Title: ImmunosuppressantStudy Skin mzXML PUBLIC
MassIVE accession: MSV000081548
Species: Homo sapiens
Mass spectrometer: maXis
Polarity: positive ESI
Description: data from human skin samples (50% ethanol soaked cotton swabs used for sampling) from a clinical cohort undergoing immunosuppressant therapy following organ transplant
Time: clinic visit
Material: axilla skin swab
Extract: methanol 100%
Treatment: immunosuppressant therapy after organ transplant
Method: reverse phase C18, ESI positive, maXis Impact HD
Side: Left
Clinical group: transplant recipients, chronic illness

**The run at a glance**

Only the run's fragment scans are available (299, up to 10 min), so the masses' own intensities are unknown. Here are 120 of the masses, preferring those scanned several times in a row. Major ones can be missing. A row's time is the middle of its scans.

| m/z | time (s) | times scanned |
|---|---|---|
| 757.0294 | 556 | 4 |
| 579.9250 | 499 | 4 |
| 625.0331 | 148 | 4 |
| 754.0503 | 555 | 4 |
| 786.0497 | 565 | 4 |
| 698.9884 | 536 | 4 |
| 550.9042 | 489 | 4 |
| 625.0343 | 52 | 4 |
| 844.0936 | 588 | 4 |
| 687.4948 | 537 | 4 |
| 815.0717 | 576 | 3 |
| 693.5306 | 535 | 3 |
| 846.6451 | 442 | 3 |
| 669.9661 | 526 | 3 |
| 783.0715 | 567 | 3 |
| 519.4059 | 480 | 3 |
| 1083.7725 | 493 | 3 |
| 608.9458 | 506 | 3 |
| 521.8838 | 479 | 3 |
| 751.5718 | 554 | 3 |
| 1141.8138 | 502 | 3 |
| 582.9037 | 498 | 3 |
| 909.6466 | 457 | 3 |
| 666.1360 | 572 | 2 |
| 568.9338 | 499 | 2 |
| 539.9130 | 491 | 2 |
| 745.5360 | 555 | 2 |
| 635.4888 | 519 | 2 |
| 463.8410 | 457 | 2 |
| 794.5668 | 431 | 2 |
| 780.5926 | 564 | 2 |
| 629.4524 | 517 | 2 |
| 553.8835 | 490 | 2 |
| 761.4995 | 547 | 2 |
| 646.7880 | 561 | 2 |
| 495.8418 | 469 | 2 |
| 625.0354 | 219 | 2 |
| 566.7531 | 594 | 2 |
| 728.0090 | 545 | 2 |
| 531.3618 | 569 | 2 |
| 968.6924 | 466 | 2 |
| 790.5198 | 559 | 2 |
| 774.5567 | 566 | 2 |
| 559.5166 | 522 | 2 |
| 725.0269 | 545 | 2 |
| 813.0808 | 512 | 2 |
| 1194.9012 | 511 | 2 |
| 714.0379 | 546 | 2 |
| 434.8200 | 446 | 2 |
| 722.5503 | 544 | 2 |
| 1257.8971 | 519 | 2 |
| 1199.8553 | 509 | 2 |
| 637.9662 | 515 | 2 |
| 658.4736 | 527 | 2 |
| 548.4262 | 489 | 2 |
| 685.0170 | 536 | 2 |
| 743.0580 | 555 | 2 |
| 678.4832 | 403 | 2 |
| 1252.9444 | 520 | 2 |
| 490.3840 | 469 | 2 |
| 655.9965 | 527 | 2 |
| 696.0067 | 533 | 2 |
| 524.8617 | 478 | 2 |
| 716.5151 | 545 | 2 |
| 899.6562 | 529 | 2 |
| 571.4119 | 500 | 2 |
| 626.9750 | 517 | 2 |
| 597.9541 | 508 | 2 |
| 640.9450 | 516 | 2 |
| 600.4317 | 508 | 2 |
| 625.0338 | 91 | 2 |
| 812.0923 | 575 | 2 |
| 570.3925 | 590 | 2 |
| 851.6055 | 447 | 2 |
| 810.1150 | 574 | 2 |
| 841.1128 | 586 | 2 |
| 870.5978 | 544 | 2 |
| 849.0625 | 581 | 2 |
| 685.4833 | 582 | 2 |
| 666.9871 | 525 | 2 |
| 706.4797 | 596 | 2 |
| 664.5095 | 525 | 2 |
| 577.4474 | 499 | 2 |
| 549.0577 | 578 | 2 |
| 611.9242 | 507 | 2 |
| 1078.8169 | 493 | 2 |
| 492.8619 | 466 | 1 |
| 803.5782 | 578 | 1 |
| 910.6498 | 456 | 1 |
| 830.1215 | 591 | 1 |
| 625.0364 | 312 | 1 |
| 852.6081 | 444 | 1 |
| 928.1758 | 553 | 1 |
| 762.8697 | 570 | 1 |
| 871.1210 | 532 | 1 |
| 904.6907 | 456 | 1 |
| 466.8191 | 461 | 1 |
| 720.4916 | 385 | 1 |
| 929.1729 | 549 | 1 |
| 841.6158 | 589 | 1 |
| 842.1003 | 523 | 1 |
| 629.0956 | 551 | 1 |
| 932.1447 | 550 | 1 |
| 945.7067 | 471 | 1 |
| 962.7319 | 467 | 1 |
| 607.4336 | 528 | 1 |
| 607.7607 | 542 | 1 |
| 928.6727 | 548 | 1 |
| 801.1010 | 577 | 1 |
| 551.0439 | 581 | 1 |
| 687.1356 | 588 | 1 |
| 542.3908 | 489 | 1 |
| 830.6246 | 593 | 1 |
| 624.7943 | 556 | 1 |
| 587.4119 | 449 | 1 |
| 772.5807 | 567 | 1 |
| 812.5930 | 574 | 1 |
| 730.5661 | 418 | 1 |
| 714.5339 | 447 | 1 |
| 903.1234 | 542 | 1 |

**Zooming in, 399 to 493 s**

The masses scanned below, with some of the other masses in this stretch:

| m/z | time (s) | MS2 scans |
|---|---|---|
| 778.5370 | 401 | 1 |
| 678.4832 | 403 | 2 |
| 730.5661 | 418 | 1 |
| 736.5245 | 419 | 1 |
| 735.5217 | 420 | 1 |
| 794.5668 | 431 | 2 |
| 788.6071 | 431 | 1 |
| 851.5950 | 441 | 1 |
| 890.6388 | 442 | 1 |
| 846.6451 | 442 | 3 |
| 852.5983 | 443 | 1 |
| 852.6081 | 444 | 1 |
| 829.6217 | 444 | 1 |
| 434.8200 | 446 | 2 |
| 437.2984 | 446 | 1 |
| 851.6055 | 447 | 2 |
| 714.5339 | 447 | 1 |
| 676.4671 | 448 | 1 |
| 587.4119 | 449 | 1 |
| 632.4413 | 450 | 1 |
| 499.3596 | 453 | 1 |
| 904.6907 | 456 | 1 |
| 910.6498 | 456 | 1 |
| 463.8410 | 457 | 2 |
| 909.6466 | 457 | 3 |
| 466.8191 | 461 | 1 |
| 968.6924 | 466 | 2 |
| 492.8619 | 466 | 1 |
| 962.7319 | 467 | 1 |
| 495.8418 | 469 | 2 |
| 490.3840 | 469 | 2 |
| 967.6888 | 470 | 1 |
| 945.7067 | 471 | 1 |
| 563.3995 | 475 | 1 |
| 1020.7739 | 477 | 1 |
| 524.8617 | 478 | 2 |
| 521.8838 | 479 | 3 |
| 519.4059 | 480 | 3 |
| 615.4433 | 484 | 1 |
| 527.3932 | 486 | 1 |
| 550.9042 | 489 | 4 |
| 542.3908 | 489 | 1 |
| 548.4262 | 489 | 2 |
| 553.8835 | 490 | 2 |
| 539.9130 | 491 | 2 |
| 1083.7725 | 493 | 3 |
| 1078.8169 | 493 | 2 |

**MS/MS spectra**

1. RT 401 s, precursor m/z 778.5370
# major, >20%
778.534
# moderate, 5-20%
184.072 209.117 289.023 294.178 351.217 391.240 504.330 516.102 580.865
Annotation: Level 3: PC 36:6 | C44H76NO8P | [M+H]+.
Peaks: 209.117 = C12H17O3+; 351.217 = C20H31O5+; 778.534 = C44H77NO8P+ (precursor)

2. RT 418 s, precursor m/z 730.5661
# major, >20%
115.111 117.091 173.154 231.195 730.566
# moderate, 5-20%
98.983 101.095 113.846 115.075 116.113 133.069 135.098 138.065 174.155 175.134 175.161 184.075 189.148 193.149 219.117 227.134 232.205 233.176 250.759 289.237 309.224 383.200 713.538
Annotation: Ion C37H80NO12+, likely [M+NH4]+ of C37H76O12; structure open. (p = 0.86). Class: Organooxygen compounds.
Peaks: 115.075 = C6H11O2+; 115.111 = C7H15O+; 117.091 = C6H13O2+; 184.075 = C12H10NO+; 189.148 = C10H21O3+; 219.117 = C17H15+; 231.195 = C13H27O3+; 232.205 = C16H26N+; 233.176 = C12H25O4+; 289.237 = C16H33O4+; 713.538 = C37H77O12+; 730.566 = C37H80NO12+ (precursor)
Possible structures for C37H76O12 [M+NH4]+ (probability): CCCCOCC(C)OCC(C)OCC(C)OCC(C)OCC(C)OCC(C)OCC(C)OCC(C)OCC(C)OCC(C)OCC(C)O 38%; CCCCOC(C)COC(C)COC(C)COC(C)COC(C)COC(C)COC(C)COC(C)COC(C)COC(C)COC(C)CO 13%; CCCCOCCCOCCCOCCCOCCCOCCCOCCCOCCCOCCCOCCCOCCCOCCCO 3%; other 46%

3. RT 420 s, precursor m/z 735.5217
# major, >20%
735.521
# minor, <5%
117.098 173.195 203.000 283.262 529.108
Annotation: Elutes with scan 2, and together they fit one molecule, C37H76O12, as [M+NH4]+ there and [M+Na]+ here. So this ion is probably C37H76NaO12+.

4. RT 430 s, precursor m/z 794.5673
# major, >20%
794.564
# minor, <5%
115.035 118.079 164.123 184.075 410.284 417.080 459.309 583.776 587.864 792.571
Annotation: Ion formula probably C45H81NO8P+.

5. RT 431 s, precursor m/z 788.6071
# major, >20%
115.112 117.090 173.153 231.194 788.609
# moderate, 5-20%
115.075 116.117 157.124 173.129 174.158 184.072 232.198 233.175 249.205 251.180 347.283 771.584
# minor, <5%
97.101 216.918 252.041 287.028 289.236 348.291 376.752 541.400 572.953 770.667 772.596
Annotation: Ion C40H86NO13+, likely [M+NH4]+ of C40H82O13; structure open. (p = 0.83). Class: Organooxygen compounds.
Peaks: 115.075 = C6H11O2+; 115.112 = C7H15O+; 117.090 = C6H13O2+; 231.194 = C13H27O3+; 233.175 = C12H25O4+; 249.205 = C13H29O4+; 251.180 = C19H23+; 289.236 = C16H33O4+; 771.584 = C40H83O13+; 788.609 = C40H86NO13+ (precursor)
Possible structures for C40H82O13 [M+NH4]+ (probability): CCCCOCC(C)OCC(C)OCC(C)OCC(C)OCC(C)OCC(C)OCC(C)OCC(C)OCC(C)OCC(C)OCC(C)OCC(C)O 49%; CCCCOC(C)COC(C)COC(C)COC(C)COC(C)COC(C)COC(C)COC(C)COC(C)COC(C)COC(C)COC(C)CO 15%; other 36%

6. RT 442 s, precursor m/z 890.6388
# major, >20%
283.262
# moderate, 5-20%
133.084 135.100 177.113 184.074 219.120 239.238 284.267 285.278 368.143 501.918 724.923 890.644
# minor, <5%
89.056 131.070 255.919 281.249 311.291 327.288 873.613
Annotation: Tentatively CCCCCCCCCCCCCCCC(=O)OCCOCCOCCOCCOCCOCCOCCOCCOCCOCCOCCOCCOCCOCCO or a related isomer (C44H88O16, [M+NH4]+). (p = 0.63).
Peaks: 131.070 = C6H11O3+; 177.113 = C8H17O4+; 239.238 = C16H31O+; 281.249 = C18H33O2+; 283.262 = C18H35O2+; 285.278 = C18H37O2+; 327.288 = C20H39O3+; 890.644 = C44H92NO16+ (precursor)

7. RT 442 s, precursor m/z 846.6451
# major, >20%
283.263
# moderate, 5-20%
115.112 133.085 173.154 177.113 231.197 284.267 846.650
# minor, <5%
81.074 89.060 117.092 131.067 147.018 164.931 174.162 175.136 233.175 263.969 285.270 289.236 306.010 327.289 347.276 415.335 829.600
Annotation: Ion formula probably C43H92NO14+. (p = 0.66). Class: Organooxygen compounds. A better scan would help confirm this.
Peaks: 89.060 = C4H9O2+; 115.112 = C7H15O+; 177.113 = C8H17O4+; 283.263 = C18H35O2+; 846.650 = C43H92NO14+ (precursor)
Possible structures for C43H88O14 [M+NH4]+ (probability): CCCCOC(C)COC(C)COC(C)COC(C)COC(C)COC(C)COC(C)COC(C)COC(C)COC(C)COC(C)COC(C)COC(C)CO 17%; CCCCOCC(C)OCC(C)OCC(C)OCC(C)OCC(C)OCC(C)OCC(C)OCC(C)OCC(C)OCC(C)OCC(C)OCC(C)OCC(C)O (in silico) 6%; other 77%

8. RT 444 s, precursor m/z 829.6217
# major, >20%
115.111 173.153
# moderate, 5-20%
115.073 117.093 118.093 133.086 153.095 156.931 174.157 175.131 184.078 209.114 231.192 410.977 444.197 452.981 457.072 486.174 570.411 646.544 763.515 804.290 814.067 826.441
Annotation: Ion formula C43H89O14+; adduct and structure open. A better scan would help confirm this.

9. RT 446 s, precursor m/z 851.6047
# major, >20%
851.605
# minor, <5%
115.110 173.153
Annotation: Ion formula probably C43H88NaO14+. (p = 0.69) Class: Organooxygen compounds. Another ion of the same compound would help confirm this.

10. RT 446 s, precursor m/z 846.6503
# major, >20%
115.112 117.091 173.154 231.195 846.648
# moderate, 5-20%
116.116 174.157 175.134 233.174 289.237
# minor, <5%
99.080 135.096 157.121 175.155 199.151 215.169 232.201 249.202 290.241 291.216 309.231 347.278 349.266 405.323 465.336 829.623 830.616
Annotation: Ion formula probably C43H92NO14+. (p = 0.70). Class: Organooxygen compounds.
Peaks: 115.112 = C7H15O+; 117.091 = C6H13O2+; 157.121 = C9H17O2+; 231.195 = C13H27O3+; 233.174 = C12H25O4+; 289.237 = C16H33O4+; 846.648 = C43H92NO14+ (precursor)
Possible structures for C43H88O14 [M+NH4]+ (probability): CCCCOC(C)COC(C)COC(C)COC(C)COC(C)COC(C)COC(C)COC(C)COC(C)COC(C)COC(C)COC(C)COC(C)CO 26%; CCCCOCC(C)OCC(C)OCC(C)OCC(C)OCC(C)OCC(C)OCC(C)OCC(C)OCC(C)OCC(C)OCC(C)OCC(C)OCC(C)O (in silico) 9%; other 65%

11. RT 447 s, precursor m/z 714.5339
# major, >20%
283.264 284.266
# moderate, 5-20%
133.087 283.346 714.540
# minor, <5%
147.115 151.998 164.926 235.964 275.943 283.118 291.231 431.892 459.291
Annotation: Likely CCCCCCCCCCCCCCCC(=O)OCCOCCOCCOCCOCCOCCOCCOCCOCCOCCO or a close isomer (C36H72O12, [M+NH4]+). (p = 0.71). Class: Fatty Acyls.
Peaks: 133.087 = C6H13O3+; 283.118 = C14H19O6+; 283.264 = C18H35O2+; 291.231 = C19H31O2+; 714.540 = C36H76NO12+ (precursor)

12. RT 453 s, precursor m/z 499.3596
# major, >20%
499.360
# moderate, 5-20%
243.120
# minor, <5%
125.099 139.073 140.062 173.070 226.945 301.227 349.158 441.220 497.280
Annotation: Ion formula C26H52NaO7+; adduct and structure open. Another ion of the same compound would help confirm this.

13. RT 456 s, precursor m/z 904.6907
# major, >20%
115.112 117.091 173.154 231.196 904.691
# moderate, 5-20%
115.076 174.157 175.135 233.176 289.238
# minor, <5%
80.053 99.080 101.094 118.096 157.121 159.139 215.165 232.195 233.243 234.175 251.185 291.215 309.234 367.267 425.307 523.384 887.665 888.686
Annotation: Ion formula probably C46H98NO15+. (p = 0.66).
Peaks: 99.080 = C6H11O+; 115.076 = C6H11O2+; 115.112 = C7H15O+; 117.091 = C6H13O2+; 231.196 = C13H27O3+; 233.176 = C12H25O4+; 289.238 = C16H33O4+; 291.215 = C15H31O5+; 904.691 = C46H98NO15+ (precursor)
Possible structures for C46H94O15 [M+NH4]+ (probability): CCCCOCC(C)OCC(C)OCC(C)OCC(C)OCC(C)OCC(C)OCC(C)OCC(C)OCC(C)OCC(C)OCC(C)OCC(C)OCC(C)OCC(C)O 43%; CCCCOC(C)COC(C)COC(C)COC(C)COC(C)COC(C)COC(C)COC(C)COC(C)COC(C)COC(C)COC(C)COC(C)COC(C)CO 9%; other 48%

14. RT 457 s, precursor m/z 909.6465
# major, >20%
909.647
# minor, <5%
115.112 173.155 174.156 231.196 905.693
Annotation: Ion formula probably C46H94NaO15+. Another ion of the same compound would help confirm this.

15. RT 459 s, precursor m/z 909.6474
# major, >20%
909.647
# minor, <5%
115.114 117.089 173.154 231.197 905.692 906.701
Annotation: Ion formula probably C46H94NaO15+. Another ion of the same compound would help confirm this.

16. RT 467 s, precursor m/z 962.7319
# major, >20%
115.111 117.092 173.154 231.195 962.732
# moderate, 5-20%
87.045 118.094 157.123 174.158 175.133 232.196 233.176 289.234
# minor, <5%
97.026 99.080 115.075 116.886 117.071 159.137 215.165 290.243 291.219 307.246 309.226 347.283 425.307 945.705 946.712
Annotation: Ion formula probably C49H104NO16+. (p = 0.50).
Peaks: 87.045 = C4H7O2+; 115.075 = C6H11O2+; 115.111 = C7H15O+; 117.092 = C6H13O2+; 157.123 = C9H17O2+; 231.195 = C13H27O3+; 233.176 = C12H25O4+; 945.705 = C49H101O16+; 962.732 = C49H104NO16+ (precursor)
Possible structures for C49H100O16 [M+NH4]+ (probability): CCCCOCC(C)OCC(C)OCC(C)OCC(C)OCC(C)OCC(C)OCC(C)OCC(C)OCC(C)OCC(C)OCC(C)OCC(C)OCC(C)OCC(C)OCC(C)O (in silico) 13%; other 87%

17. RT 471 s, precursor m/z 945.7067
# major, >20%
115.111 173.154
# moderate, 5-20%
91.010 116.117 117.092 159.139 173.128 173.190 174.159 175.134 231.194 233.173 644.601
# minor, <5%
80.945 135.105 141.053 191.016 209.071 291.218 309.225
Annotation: Small ions: 173.190 C11H25O+, 159.139 C9H19O2+, 117.092 C6H13O2+. No formula scored well. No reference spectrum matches.

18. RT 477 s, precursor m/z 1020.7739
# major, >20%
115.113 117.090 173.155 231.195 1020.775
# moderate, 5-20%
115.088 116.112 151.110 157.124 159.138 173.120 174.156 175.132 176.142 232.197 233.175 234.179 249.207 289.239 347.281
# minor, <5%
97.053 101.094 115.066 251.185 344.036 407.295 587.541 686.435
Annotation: Ion formula probably C52H110NO17+. (p = 0.64).
Peaks: 115.113 = C7H15O+; 117.090 = C6H13O2+; 159.138 = C9H19O2+; 231.195 = C13H27O3+; 233.175 = C12H25O4+; 249.207 = C13H29O4+; 251.185 = C12H27O5+; 289.239 = C16H33O4+; 347.281 = C19H39O5+; 407.295 = C28H39O2+; 1020.775 = C52H110NO17+ (precursor)
Possible structures for C52H106O17 [M+NH4]+ (probability): CCCCOCC(C)OCC(C)OCC(C)OCC(C)OCC(C)OCC(C)OCC(C)OCC(C)OCC(C)OCC(C)OCC(C)OCC(C)OCC(C)OCC(C)OCC(C)OCC(C)O 48%; other 52%

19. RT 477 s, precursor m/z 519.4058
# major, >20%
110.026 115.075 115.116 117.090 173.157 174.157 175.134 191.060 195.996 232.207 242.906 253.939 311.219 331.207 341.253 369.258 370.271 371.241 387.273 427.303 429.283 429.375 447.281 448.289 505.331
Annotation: Ion formula probably C32H55O5+. A better scan would help confirm this. Some main peaks are unassigned, so the spectrum may be mixed.

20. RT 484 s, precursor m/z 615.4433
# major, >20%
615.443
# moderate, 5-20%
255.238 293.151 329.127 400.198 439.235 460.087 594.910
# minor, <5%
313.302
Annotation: Ion formula C32H64NaO9+; adduct and structure open. Another ion of the same compound would help confirm this.

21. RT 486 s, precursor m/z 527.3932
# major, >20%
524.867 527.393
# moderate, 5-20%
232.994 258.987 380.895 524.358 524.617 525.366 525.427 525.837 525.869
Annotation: Ion formula probably C30H55O7+. Another ion of the same compound would help confirm this.

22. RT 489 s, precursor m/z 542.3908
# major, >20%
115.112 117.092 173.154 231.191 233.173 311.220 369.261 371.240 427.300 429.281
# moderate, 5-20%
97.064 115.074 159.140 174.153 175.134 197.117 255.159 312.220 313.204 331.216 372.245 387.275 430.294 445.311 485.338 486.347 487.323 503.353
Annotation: Small ions: 117.092 C6H13O2+, 115.112 C7H15O+. No formula scored well. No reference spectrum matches.

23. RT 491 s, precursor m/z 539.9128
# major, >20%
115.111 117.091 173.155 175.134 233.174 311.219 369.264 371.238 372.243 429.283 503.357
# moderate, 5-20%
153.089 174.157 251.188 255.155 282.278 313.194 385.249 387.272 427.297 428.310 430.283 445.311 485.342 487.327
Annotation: Small ions: 117.091 C6H13O2+. No formula scored well. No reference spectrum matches.

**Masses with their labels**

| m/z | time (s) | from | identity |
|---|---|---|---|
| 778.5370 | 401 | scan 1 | PC 36:6, C44H76NO8P [M+H]+ |
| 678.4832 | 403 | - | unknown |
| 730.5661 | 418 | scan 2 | probably C37H76O12 [M+NH4]+ |
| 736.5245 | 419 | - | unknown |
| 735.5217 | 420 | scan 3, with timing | probably [M+Na]+ of the molecule that gives 730.5661 (C37H76O12) |
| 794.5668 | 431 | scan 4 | tentatively C45H81NO8P+ |
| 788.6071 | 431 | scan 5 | probably C40H82O13 [M+NH4]+ |
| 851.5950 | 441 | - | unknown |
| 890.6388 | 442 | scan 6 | tentatively CCCCCCCCCCCCCCCC(=O)OCCOCCOCCOCCOCCOCCOCCOCCOCCOCCOCCOCCOCCOCCO or an isomer, C44H88O16 [M+NH4]+, usually a lab contaminant |
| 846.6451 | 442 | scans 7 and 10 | tentatively C43H92NO14+ |
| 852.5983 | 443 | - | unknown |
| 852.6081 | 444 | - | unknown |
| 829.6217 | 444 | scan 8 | probably C43H89O14+ |
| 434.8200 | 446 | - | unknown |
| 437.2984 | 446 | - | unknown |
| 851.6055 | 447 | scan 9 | tentatively C43H88NaO14+ |
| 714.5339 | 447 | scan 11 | likely CCCCCCCCCCCCCCCC(=O)OCCOCCOCCOCCOCCOCCOCCOCCOCCOCCO or an isomer, C36H72O12 [M+NH4]+, usually a lab contaminant |
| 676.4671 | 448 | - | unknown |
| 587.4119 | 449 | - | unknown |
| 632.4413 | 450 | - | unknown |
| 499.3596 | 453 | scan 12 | probably C26H52NaO7+ |
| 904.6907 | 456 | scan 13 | tentatively C46H98NO15+ |
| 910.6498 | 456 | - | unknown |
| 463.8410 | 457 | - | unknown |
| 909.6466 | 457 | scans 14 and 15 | tentatively C46H94NaO15+ |
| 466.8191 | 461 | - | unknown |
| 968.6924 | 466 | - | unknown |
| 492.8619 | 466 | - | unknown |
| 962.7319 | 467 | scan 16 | tentatively C49H104NO16+ |
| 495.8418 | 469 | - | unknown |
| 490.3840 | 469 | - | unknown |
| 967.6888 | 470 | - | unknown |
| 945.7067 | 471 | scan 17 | unknown |
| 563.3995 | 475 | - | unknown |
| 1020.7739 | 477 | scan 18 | tentatively C52H110NO17+ |
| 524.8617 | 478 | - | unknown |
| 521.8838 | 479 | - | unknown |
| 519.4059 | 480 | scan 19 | tentatively C32H55O5+ (the spectrum may be mixed) |
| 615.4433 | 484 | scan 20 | probably C32H64NaO9+ |
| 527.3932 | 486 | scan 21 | tentatively C30H55O7+ |
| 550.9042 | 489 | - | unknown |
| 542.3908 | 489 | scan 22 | unknown |
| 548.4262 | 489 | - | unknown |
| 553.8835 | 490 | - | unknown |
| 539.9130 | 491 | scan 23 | unknown |
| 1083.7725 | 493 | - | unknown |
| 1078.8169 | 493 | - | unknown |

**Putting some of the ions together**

- At 418 s, 2 masses probably come from one molecule, C37H76O12: 730.5661 [M+NH4]+ and 735.5217 [M+Na]+.